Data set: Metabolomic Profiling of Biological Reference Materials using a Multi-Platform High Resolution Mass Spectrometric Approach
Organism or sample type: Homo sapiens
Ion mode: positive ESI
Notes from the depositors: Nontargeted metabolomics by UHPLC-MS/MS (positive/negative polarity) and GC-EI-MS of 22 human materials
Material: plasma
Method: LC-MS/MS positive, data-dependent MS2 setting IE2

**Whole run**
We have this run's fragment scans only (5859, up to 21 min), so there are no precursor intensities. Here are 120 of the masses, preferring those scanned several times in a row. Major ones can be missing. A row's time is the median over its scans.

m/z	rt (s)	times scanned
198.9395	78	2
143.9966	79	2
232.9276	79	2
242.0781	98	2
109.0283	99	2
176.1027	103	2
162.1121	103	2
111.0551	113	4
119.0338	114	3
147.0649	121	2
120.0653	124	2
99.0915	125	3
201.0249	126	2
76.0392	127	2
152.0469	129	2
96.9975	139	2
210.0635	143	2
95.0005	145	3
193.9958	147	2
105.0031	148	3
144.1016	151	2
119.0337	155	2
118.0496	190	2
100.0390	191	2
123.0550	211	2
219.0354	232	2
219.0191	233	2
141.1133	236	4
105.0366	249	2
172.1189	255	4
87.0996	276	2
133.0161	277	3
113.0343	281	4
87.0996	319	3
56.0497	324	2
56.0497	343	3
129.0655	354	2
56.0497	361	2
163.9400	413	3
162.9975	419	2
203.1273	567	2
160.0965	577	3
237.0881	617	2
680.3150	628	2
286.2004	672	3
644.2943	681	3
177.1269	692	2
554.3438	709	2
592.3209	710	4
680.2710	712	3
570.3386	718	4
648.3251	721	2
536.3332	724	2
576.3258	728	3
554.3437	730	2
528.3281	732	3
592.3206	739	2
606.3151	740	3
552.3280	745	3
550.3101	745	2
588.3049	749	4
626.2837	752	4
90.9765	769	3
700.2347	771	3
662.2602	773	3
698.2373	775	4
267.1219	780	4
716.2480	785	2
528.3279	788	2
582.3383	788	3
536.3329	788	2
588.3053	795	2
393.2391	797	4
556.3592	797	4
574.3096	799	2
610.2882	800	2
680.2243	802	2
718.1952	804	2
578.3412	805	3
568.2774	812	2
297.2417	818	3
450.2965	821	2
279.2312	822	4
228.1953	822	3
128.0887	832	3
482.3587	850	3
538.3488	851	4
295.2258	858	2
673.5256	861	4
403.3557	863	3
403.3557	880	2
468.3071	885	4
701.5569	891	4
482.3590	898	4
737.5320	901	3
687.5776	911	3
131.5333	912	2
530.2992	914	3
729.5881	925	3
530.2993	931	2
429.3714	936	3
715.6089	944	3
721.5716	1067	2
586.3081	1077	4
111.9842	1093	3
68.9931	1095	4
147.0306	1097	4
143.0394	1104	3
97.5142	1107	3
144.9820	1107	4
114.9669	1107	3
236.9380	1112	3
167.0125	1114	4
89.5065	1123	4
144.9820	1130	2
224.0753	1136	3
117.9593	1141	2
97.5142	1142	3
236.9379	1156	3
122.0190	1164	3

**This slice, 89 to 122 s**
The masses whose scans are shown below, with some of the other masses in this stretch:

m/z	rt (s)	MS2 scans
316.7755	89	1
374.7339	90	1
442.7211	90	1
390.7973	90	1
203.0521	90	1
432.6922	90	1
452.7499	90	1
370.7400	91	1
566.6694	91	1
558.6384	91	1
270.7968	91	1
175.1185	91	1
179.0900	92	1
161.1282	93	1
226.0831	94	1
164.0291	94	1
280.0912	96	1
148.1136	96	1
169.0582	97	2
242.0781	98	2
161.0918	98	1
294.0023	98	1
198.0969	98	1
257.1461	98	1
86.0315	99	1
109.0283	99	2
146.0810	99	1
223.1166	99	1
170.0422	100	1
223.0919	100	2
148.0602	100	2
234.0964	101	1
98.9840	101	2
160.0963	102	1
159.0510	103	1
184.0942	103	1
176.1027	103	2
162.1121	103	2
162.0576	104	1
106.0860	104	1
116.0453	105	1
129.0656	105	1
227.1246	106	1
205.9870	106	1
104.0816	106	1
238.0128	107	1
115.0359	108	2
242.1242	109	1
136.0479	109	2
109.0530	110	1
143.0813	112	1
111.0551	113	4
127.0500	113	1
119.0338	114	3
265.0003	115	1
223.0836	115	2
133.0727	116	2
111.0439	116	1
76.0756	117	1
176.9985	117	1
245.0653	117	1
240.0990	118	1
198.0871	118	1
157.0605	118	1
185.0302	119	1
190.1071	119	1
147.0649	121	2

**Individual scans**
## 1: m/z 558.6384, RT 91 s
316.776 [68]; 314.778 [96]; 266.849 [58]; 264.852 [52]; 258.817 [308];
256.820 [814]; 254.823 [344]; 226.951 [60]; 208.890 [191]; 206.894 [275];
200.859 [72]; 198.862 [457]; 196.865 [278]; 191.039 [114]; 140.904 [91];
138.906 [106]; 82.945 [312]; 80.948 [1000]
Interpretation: Reads as inorganic or metal-containing ion.

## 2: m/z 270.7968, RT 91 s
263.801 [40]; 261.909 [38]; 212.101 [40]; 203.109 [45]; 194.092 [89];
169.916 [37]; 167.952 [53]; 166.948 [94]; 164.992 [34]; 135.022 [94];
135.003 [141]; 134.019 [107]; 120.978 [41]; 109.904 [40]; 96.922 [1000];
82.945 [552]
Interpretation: Reads as inorganic or metal-containing ion.

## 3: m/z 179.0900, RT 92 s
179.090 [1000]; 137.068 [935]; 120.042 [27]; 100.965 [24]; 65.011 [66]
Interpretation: Ion formula probably C6H12N4NaO+.
Fragment ions:
- m/z 137.068 C5H10N2NaO+ (CH2N2 lost)
- m/z 179.090 C6H12N4NaO+ precursor

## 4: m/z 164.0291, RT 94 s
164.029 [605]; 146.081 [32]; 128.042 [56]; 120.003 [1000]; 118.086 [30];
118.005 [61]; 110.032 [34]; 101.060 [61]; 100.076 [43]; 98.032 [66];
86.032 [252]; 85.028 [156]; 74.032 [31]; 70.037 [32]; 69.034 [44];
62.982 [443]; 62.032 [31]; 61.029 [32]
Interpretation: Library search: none. No formula scored well.

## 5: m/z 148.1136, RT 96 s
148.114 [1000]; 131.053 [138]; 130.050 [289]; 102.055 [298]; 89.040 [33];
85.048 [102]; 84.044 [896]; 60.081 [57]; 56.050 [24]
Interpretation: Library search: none. No formula scored well. Fragments with one fitting formula: 60.081 C3H10N+.

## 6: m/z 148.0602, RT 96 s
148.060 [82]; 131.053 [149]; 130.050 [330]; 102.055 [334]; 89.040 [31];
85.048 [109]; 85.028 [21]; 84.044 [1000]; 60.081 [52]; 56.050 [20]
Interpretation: Neutral formula C5H9NO4 ([M+H]+); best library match glutamic acid, SMILES NC(CCC(=O)O)C(=O)O. Class: Organic acids and derivatives / Carboxylic acids and derivatives.
Fragment ions:
- m/z 56.050 C3H6N+ (C2H4O4 lost)
- m/z 84.044 C4H6NO+ (CH2O2 + H2O lost)
- m/z 85.028 C4H5O2+ (CH5NO2 lost)
- m/z 102.055 C4H8NO2+ (CH2O2 lost)
- m/z 130.050 C5H8NO3+ (H2O lost)
- m/z 148.060 C5H10NO4+ precursor

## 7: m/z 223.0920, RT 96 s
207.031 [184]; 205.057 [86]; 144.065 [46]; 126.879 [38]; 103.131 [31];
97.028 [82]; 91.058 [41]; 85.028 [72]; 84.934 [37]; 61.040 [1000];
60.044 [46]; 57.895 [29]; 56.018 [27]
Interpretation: [M+H]+ of C7H14N2O6; best candidate, uncertain: NC(=O)NC1OC(CO)C(O)C(O)C1O. Class: Organooxygen compounds.
Possible structures for C7H14N2O6 [M+H]+ (probability):
- NC(=O)NC1OC(CO)C(O)C(O)C1O (0.56)
- not listed (0.44)
Fragment ions:
- m/z 60.044 C2H6NO+
- m/z 85.028 C4H5O2+
- m/z 97.028 C5H5O2+
- m/z 144.065 C6H10NO3+ (CH5NO3 lost)

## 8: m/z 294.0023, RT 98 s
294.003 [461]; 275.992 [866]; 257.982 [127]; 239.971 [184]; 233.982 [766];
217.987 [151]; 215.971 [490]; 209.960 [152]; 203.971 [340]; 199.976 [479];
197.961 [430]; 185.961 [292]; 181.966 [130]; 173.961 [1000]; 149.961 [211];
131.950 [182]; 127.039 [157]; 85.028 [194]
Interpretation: Reads as inorganic or metal-containing ion.

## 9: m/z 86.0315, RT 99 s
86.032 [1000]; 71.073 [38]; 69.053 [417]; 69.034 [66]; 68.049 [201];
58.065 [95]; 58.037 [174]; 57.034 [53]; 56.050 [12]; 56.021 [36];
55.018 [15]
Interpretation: The ion is C4H5O2+. The selected precursor is its M+1 isotope peak.

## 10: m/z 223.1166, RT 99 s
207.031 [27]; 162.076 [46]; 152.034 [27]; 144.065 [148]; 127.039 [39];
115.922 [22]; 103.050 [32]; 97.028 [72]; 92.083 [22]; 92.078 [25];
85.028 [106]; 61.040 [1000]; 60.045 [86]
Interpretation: Reads as siloxane background ion. This scan alone may not settle the call.

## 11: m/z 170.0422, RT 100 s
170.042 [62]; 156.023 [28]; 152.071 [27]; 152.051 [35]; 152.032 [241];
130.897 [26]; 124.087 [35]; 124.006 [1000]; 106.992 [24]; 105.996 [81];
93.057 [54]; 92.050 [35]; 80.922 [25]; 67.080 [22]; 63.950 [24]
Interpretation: Elutes with scan 6, and the two masses fit one molecule, C5H9NO4, as [M+H]+ there and [M+Na]+ here. That would make the ion C5H9NNaO4+.

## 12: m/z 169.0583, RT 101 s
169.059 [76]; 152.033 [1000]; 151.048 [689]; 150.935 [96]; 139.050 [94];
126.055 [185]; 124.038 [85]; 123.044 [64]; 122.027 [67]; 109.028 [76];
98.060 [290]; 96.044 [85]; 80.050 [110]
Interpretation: [M+Na]+ of C5H10N2O3; best candidate, uncertain: Glutamine, NC(=O)CCC(N)C(=O)O.

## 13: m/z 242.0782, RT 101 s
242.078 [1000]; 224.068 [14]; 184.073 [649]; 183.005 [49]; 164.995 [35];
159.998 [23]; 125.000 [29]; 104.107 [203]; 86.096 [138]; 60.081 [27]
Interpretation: Ion formula probably C7H17NO6P+.
Possible structures for C7H17NO6P [M+H]+ (probability):
- C[N+](C)(C)CCOP(=O)(O)OCC(=O)O (0.38)
- not listed (0.62)
Fragment ions:
- m/z 60.081 C3H10N+
- m/z 86.096 C5H12N+
- m/z 104.107 C5H14NO+
- m/z 125.000 C2H6O4P+
- m/z 164.995 C4H6O5P+
- m/z 183.005 C4H8O6P+ (C3H9N lost)
- m/z 184.073 C5H15NO4P+ (C2H2O2 lost)
- m/z 242.078 C7H17NO6P+ precursor

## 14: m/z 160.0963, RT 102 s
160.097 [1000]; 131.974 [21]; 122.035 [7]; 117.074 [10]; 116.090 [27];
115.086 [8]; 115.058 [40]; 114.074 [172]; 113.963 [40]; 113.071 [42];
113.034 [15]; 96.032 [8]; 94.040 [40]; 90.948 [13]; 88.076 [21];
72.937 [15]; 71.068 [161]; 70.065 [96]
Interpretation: Ion formula probably C7H14NO3+.

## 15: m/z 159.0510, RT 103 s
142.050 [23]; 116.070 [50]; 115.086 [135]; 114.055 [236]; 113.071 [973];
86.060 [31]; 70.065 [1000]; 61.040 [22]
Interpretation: Ion C4H7N4O3+, likely [M+H]+ of C4H6N4O3; structure open. Some main peaks are unassigned, so the spectrum may be mixed.

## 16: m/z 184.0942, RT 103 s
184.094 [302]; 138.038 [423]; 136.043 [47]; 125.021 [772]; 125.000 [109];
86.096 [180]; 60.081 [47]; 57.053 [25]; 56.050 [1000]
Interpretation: Ion formula probably C7H15NNaO3+. This ion alone may not settle the call.
Fragment ions:
- m/z 56.050 C3H6N+
- m/z 60.081 C3H10N+
- m/z 86.096 C5H12N+ (C2H3NaO3 lost)
- m/z 125.021 C4H6NaO3+ (C3H9N lost)
- m/z 184.094 C7H15NNaO3+ precursor

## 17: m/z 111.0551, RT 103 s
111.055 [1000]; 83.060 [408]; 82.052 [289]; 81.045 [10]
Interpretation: [M+H]+ of C5H6N2O, probably Imidazole-4-acetaldehyde, O=CCc1c[nH]cn1. Class: Azoles.
Possible structures for C5H6N2O [M+H]+ (probability):
- Imidazole-4-acetaldehyde, O=CCc1c[nH]cn1 (0.82)
- not listed (0.18)
Fragment ions:
- m/z 83.060 C4H7N2+ (CO lost)
- m/z 111.055 C5H7N2O+ precursor

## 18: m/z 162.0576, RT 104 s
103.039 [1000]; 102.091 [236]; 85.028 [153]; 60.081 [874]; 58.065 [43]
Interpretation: Ion formula probably C6H12NO2S+. This ion alone may not settle the call.
Fragment ions:
- m/z 58.065 C3H8N+
- m/z 60.081 C3H10N+
- m/z 85.028 C4H5O2+ (C2H7NS lost)
- m/z 102.091 C5H12NO+ (COS lost)

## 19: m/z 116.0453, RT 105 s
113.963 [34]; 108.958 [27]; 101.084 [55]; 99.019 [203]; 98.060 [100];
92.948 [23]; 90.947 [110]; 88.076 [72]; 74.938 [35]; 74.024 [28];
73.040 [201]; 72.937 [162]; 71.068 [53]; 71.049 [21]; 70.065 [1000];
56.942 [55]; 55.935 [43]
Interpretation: Ion C3H6N3O2+, likely [M+H]+ of C3H5N3O2; structure open. Some main peaks are unassigned, so the spectrum may be mixed.

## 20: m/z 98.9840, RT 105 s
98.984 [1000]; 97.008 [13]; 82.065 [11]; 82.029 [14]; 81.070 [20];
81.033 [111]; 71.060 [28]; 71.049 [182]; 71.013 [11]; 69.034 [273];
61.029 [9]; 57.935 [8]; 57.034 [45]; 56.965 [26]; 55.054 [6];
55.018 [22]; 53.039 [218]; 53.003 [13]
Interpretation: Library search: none. No formula scored well.

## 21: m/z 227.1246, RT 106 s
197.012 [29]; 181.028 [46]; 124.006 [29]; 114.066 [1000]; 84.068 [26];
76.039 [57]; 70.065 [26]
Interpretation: Ion formula probably C8H15N6O2+.
Fragment ions:
- m/z 76.039 C2H6NO2+
- m/z 114.066 C4H8N3O+

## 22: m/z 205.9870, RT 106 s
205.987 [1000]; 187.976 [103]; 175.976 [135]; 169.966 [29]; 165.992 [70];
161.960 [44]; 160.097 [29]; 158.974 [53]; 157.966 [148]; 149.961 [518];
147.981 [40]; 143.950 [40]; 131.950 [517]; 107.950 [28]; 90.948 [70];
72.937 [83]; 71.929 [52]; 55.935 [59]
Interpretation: Reads as inorganic or metal-containing ion.

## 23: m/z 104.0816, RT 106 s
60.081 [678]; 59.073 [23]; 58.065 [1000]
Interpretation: Ion C3H10N3O+, likely [M+H]+ of C3H9N3O; structure open.

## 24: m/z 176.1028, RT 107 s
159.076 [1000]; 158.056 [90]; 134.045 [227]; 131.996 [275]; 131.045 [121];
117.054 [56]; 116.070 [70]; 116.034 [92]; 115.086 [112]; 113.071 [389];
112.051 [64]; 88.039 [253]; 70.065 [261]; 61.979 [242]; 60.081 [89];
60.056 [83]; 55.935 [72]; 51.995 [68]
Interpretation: [M+H]+ of C6H13N3O3, probably Citrulline, NC(=O)NCCCC(N)C(=O)O. Class: Carboxylic acids and derivatives. This scan alone may not settle the call.
Possible structures for C6H13N3O3 [M+H]+ (probability):
- Citrulline, NC(=O)NCCCC(N)C(=O)O (0.86)
- not listed (0.14)
Fragment ions:
- m/z 60.081 C3H10N+
- m/z 70.065 C4H8N+
- m/z 88.039 C3H6NO2+ (C3H8N2O lost)
- m/z 112.051 C4H6N3O+
- m/z 113.071 C5H9N2O+ (CH5NO2 lost)
- m/z 115.086 C5H11N2O+ (CH3NO2 lost)
- m/z 116.034 C4H6NO3+ (C2H8N2 lost)
- m/z 116.070 C5H10NO2+ from *CCCC(N)C(=O)O
- m/z 117.054 C5H9O3+ (CH5N3 lost)
- m/z 131.045 C4H7N2O3+ (C2H7N lost)
- m/z 159.076 C6H11N2O3+ (NH3 lost)

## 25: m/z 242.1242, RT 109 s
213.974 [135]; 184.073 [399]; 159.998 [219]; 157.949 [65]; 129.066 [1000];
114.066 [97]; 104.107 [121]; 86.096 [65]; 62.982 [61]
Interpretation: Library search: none. No formula scored well. Fragments with one fitting formula: 129.066 C5H9N2O2+, 114.066 C4H8N3O+, 104.107 C5H14NO+, 86.096 C5H12N+.

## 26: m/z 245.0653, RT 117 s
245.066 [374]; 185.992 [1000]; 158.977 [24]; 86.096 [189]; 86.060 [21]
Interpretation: The ion is C7H15N2NaO4P+. This ion alone may not settle the call.
Fragment ions:
- m/z 86.096 C5H12N+
- m/z 185.992 C4H6NNaO4P+ (C3H9N lost)
- m/z 245.066 C7H15N2NaO4P+ precursor

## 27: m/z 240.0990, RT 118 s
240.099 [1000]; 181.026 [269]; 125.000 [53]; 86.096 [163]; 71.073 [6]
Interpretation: [M]+ of C8H19NO5P; a weak lead is C[N+](C)(C)CCOP(=O)(O)OCCC=O or something close to it. Class: Organic phosphoric acids and derivatives.
Fragment ions:
- m/z 86.096 C5H12N+
- m/z 125.000 C2H6O4P+
- m/z 181.026 C5H10O5P+ (C3H9N lost)
- m/z 240.099 C8H19NO5P+ precursor

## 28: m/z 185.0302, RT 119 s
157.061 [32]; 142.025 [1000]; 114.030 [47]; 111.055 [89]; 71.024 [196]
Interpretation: Ion C5H5N4O4+, likely [M+H]+ of C5H4N4O4; structure open.
Possible structures for C5H4N4O4 [M+H]+ (probability):
- 1,3,6,8-Tetraazaspiro[4.4]nonane-2,4,7,9-tetrone, O=C1NC(=O)C2(N1)NC(=O)NC2=O (0.18)
- 5-Hydroxyisourate, O=C1N=C(O)C2(O)NC(O)=NC2=N1 (0.15)
- 4-hydroxy-3,9-dihydropurine-2,6,8-trione, O=C1N=C2C(=O)NC(=O)NC2(O)N1 (0.06)
- O=C1NC(=O)C23NC(=O)NC2(N1)O3 (0.04)
- not listed (0.57)
Fragment ions:
- m/z 71.024 C2H3N2O+
- m/z 114.030 C3H4N3O2+ (C2HNO2 lost)
- m/z 142.025 C4H4N3O3+ (HNCO lost)

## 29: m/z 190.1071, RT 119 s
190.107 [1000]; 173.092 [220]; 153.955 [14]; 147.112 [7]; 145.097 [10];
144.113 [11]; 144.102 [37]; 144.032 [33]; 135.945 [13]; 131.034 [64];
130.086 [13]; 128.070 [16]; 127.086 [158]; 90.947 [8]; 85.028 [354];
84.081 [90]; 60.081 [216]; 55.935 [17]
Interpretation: The ion is C8H16NO4+.
Fragment ions:
- m/z 60.081 C3H10N+
- m/z 84.081 C5H10N+
- m/z 85.028 C4H5O2+
- m/z 128.070 C6H10NO2+ (C2H6O2 lost)
- m/z 131.034 C5H7O4+ (C3H9N lost)
- m/z 144.102 C7H14NO2+ (CH2O2 lost)
- m/z 190.107 C8H16NO4+ precursor

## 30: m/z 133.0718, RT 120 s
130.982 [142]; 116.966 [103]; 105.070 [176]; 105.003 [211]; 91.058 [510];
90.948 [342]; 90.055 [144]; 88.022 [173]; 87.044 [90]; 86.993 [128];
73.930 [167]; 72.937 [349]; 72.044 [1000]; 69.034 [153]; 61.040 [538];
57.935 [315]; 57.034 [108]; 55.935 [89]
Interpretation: Ion formula probably C3H9N4O2+.

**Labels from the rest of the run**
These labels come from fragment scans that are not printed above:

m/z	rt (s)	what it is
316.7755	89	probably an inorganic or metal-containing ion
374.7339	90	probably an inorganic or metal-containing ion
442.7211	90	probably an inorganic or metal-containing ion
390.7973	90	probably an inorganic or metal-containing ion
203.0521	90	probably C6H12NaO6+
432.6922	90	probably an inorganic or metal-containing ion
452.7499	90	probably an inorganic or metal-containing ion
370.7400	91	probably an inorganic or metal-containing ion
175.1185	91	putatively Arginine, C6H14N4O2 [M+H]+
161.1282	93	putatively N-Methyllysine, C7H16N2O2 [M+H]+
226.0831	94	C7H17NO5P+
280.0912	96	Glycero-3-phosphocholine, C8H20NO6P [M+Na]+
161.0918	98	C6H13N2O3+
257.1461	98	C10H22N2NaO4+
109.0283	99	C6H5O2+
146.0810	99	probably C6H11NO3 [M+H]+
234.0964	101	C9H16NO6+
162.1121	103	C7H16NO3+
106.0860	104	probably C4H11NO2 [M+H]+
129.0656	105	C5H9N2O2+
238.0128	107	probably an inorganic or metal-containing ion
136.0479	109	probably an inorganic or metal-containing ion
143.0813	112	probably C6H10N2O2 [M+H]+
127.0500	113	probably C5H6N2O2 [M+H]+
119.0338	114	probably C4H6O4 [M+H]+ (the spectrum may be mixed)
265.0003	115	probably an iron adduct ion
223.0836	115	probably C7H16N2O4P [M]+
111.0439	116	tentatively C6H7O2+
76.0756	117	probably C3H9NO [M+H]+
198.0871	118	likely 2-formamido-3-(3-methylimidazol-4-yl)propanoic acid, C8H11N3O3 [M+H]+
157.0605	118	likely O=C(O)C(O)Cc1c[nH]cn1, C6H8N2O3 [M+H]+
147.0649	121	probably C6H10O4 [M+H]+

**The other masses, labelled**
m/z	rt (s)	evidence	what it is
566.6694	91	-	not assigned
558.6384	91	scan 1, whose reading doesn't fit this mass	not assigned
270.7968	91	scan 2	probably an inorganic or metal-containing ion
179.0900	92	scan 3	tentatively C6H12N4NaO+
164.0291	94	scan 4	not assigned
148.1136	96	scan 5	not assigned
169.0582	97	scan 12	tentatively Glutamine, C5H10N2O3 [M+Na]+
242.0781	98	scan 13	tentatively C7H17NO6P+
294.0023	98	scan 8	probably an inorganic or metal-containing ion
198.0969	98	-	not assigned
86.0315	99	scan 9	perhaps an isotope peak of C4H5O2+
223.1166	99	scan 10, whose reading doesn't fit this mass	not assigned
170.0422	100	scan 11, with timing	probably [M+Na]+ of the molecule that gives 148.0602 (putatively glutamic acid)
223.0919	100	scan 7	tentatively NC(=O)NC1OC(CO)C(O)C(O)C1O, C7H14N2O6 [M+H]+
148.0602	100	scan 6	putatively glutamic acid, C5H9NO4 [M+H]+
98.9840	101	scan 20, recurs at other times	not assigned (perhaps background, or a peak's tail)
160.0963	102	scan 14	tentatively C7H14NO3+
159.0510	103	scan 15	probably C4H6N4O3 [M+H]+ (the spectrum may be mixed)
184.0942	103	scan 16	tentatively C7H15NNaO3+
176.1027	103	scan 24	likely Citrulline, C6H13N3O3 [M+H]+
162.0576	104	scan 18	tentatively C6H12NO2S+
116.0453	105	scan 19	probably C3H5N3O2 [M+H]+ (the spectrum may be mixed)
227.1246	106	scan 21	tentatively C8H15N6O2+
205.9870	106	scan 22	probably an inorganic or metal-containing ion
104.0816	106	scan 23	probably C3H9N3O [M+H]+
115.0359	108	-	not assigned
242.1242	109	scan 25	not assigned
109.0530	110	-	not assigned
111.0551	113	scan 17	likely Imidazole-4-acetaldehyde, C5H6N2O [M+H]+
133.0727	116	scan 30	tentatively C3H9N4O2+
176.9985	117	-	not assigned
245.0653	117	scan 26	probably C7H15N2NaO4P+
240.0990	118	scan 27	tentatively C[N+](C)(C)CCOP(=O)(O)OCCC=O or an isomer, C8H19NO5P [M]+
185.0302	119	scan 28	probably C5H4N4O4 [M+H]+
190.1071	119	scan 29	C8H16NO4+

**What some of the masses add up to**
- At 100 s, 2 masses probably come from one molecule, putatively glutamic acid (C5H9NO4): 148.0602 [M+H]+ and 170.0422 [M+Na]+.